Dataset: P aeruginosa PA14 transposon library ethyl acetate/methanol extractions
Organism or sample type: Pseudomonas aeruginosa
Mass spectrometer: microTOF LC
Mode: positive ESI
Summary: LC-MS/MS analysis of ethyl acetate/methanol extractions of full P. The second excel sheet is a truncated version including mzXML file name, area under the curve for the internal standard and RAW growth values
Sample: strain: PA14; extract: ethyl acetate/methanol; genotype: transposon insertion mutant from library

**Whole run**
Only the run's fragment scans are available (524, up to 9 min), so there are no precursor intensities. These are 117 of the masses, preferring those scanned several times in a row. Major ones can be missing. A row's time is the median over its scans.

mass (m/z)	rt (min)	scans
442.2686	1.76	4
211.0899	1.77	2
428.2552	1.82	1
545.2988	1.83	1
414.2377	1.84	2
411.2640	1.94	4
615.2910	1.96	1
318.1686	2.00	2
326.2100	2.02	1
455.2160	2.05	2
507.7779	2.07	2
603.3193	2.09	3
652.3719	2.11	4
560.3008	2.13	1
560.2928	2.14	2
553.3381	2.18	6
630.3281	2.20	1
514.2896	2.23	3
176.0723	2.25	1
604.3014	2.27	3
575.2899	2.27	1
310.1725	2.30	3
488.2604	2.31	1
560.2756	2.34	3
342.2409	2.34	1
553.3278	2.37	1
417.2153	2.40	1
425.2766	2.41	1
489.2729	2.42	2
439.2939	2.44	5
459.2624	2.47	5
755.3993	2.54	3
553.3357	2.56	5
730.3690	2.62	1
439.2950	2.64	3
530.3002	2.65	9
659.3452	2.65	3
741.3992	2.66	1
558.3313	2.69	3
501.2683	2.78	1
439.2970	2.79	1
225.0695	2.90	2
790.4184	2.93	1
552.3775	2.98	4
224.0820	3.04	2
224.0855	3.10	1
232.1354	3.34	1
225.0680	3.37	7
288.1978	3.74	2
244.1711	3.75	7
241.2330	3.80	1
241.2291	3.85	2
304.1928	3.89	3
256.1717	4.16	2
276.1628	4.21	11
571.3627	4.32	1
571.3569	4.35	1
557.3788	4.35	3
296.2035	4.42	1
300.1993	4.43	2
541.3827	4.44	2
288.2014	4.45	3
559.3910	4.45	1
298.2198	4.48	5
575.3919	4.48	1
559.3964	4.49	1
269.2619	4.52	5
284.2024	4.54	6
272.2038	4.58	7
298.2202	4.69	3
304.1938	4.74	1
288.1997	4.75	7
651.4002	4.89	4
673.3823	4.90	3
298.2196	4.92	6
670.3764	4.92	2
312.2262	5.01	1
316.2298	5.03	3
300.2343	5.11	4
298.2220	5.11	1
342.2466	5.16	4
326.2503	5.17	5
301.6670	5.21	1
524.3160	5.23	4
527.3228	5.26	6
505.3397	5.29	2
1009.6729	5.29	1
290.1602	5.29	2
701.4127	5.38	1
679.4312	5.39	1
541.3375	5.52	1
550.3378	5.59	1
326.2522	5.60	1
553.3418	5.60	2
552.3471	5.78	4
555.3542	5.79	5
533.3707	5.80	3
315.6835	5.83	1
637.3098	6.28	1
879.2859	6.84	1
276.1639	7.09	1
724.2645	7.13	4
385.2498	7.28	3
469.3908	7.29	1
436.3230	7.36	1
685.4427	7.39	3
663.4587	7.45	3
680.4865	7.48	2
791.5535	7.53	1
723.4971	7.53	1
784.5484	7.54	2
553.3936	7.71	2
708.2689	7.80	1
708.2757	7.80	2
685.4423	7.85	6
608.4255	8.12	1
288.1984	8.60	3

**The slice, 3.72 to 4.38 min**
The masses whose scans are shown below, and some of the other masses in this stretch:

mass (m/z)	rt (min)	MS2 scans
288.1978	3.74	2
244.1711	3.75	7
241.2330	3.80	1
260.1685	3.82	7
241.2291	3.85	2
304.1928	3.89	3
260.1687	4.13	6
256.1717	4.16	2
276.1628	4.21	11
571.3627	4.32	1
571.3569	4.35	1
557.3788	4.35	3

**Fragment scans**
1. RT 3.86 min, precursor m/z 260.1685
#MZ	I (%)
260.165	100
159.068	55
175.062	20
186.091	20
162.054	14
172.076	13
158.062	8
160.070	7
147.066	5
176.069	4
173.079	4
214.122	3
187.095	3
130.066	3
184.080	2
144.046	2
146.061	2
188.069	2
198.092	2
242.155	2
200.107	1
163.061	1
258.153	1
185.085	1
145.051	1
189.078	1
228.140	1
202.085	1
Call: Probably not a sample metabolite as such: calcium adduct ion, CaC15H26N+.

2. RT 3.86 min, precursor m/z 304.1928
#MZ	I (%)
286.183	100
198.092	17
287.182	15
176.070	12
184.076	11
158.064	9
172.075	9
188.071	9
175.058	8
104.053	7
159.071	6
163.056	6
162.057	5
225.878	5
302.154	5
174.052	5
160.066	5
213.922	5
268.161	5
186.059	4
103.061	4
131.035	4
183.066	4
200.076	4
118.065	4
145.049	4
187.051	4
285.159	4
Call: Ion formula probably C18H26NO3+. This scan alone may not settle the call.
Assigned peaks: m/z 118.065 C8H8N+; m/z 163.056 C13H7+; m/z 172.075 C11H10NO+; m/z 176.070 C10H10NO2+; m/z 188.071 C11H10NO2+; m/z 286.183 C18H24NO2+ loss of H2O

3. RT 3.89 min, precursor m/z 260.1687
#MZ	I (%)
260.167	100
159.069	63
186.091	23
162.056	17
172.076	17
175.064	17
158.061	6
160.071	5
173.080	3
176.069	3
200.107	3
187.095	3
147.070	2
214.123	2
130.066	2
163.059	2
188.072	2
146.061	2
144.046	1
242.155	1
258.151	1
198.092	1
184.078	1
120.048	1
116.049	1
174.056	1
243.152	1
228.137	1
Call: Probably not a sample metabolite as such: calcium adduct ion, CaC15H26N+.

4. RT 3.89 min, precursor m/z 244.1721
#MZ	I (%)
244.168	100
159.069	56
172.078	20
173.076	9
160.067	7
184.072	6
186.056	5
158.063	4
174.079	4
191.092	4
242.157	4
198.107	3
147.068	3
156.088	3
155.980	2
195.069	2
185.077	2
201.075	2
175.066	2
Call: Ion C16H22NO+, likely [M+H]+ of C16H21NO; structure open. This scan alone may not settle the call.

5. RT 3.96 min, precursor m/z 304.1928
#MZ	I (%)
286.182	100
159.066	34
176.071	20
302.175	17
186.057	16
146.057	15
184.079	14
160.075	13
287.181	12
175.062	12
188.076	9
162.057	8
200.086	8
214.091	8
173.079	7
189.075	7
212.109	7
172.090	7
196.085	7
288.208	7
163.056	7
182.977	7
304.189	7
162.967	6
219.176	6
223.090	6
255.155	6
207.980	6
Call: Ion formula probably C18H26NO3+. This scan alone may not settle the call.
Assigned peaks: m/z 160.075 C10H10NO+; m/z 162.057 C9H8NO2+; m/z 176.071 C10H10NO2+; m/z 219.176 C15H23O+ loss of C3H3NO2; m/z 286.182 C18H24NO2+ loss of H2O; m/z 304.189 C18H26NO3+ (precursor)

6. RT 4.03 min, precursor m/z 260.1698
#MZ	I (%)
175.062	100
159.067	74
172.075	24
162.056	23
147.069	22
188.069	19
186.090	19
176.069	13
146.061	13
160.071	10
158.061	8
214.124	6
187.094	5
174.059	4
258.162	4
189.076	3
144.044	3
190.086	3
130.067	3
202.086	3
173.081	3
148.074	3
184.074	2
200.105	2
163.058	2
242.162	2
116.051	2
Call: Probably not a sample metabolite as such: calcium adduct ion, CaC15H26N+.

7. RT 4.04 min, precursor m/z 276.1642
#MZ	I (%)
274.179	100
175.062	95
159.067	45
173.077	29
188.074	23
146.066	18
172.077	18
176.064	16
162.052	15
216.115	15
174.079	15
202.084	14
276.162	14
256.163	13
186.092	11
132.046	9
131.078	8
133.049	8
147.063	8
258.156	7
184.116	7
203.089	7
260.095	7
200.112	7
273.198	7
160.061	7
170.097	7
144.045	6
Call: Probably not a sample metabolite as such: calcium adduct ion, CaC15H26NO+. This scan alone may not settle the call.

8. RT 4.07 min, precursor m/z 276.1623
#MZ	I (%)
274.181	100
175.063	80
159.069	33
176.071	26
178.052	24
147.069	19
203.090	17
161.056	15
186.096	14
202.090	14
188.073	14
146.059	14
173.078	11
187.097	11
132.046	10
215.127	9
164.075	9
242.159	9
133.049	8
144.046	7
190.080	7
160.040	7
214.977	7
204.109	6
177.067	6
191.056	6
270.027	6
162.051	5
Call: The ion is C16H22NO3+. This scan alone may not settle the call.

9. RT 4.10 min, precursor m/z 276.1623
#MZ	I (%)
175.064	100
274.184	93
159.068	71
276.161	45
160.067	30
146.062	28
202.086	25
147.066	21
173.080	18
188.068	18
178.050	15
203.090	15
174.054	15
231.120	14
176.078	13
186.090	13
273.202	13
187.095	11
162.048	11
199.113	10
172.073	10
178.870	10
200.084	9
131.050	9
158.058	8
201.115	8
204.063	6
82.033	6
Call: Ion C16H22NO3+, likely [M+H]+ of C16H21NO3; structure open. This scan alone may not settle the call.
Assigned peaks: m/z 131.050 C9H7O+; m/z 158.058 C10H8NO+; m/z 174.054 C10H8NO2+; m/z 178.050 C9H8NO3+ loss of C7H14; m/z 186.090 C12H12NO+ loss of C4H10O2; m/z 188.068 C11H10NO2+ loss of C5H12O; m/z 199.113 C14H15O+ loss of C2H7NO2; m/z 202.086 C12H12NO2+ loss of C4H10O; m/z 204.063 C11H10NO3+ loss of C5H12; m/z 276.161 C16H22NO3+ (precursor)

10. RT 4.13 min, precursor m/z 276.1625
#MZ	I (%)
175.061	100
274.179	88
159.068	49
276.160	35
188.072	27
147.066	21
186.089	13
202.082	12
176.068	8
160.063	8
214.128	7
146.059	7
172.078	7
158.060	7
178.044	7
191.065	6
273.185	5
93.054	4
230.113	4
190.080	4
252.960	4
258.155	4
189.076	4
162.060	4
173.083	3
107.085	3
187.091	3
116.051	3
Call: Ion formula probably C16H22NO3+. This scan alone may not settle the call.
Assigned peaks: m/z 93.054 C3H9O3+; m/z 146.059 C9H8NO+; m/z 158.060 C10H8NO+; m/z 172.078 C11H10NO+; m/z 188.072 C11H10NO2+ loss of C5H12O; m/z 276.160 C16H22NO3+ (precursor)

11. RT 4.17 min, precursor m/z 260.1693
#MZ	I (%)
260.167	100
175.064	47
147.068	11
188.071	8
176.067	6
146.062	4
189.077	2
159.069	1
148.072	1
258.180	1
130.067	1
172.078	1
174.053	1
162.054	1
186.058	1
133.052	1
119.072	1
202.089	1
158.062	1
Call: Ion C16H22NO2+, likely [M+H]+ of C16H21NO2; structure open.
Chance of each structure for C16H21NO2 [M+H]+: 2-heptyl-3-hydroxy-4(1H)-Quinolone, CCCCCCCc1nc2ccccc2c(O)c1O, p=0.25; not listed, p=0.75
Assigned peaks: m/z 146.062 C9H8NO+; m/z 188.071 C11H10NO2+ loss of C5H12; m/z 260.167 C16H22NO2+ (precursor)

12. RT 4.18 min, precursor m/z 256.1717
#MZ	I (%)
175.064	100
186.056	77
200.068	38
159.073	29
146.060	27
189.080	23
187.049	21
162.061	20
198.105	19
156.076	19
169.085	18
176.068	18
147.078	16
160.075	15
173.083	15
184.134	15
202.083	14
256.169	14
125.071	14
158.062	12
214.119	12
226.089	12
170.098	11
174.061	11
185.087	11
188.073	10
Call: Ion formula probably C17H22NO+. This scan alone may not settle the call. Much of the strong signal is not assigned to this ion.

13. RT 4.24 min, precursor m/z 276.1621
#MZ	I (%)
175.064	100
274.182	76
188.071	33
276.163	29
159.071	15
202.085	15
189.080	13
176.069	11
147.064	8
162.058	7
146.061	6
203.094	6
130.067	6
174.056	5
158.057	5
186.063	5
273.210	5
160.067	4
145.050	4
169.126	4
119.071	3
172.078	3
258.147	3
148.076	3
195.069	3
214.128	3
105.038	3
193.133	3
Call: Ion C16H22NO3+, likely [M+H]+ of C16H21NO3; structure open. Class: Quinolines and derivatives.
Chance of each structure: 2-heptyl-1,3-dihydroxyquinolin-4-one, CCCCCCCc1c(O)c(=O)c2ccccc2n1O as [M+H]+, p=0.14; 1-hydroxy-2-(7-hydroxyheptyl)quinolin-1-ium-4-ol, OCCCCCCCc1cc(O)c2ccccc2[n+]1O as [M+H]+, p=0.11; 3-hydroxy-2-(7-hydroxyheptyl)-1H-quinolin-4-one, OCCCCCCCc1nc2ccccc2c(O)c1O as [M+H]+ (in silico), p=0.11; not listed, p=0.64
Assigned peaks: m/z 130.067 C9H8N+; m/z 146.061 C9H8NO+; m/z 174.056 C10H8NO2+; m/z 188.071 C11H10NO2+ loss of C5H12O; m/z 202.085 C12H12NO2+ loss of C4H10O

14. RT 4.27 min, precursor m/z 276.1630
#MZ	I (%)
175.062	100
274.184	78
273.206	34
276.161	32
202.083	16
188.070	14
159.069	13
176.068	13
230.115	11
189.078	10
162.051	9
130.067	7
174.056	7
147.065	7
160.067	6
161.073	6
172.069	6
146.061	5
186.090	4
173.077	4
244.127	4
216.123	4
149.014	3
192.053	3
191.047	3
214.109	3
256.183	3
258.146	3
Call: The ion is C16H22NO3+. This scan alone may not settle the call.

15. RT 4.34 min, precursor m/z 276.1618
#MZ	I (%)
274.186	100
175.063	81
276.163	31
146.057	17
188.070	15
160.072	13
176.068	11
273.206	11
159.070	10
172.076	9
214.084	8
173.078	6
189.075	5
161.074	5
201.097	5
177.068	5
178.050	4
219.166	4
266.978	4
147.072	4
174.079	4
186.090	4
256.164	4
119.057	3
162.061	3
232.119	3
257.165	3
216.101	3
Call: Ion C16H22NO3+, likely [M+H]+ of C16H21NO3; structure open. Much of the strong signal is not assigned to this ion.

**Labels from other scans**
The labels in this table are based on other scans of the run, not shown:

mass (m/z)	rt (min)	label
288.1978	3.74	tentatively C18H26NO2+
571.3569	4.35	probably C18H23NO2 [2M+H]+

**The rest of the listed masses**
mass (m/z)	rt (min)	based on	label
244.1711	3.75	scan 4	probably C16H21NO [M+H]+
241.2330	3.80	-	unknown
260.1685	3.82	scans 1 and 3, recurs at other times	probably a calcium adduct ion (perhaps background, or a peak's tail)
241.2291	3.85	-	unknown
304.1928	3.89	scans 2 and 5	tentatively C18H26NO3+
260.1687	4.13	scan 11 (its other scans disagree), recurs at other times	probably C16H21NO2 [M+H]+ (perhaps background, or a peak's tail)
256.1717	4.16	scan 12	tentatively C17H22NO+ (the spectrum may be mixed)
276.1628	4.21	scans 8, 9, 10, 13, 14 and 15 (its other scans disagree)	probably C16H21NO3 [M+H]+
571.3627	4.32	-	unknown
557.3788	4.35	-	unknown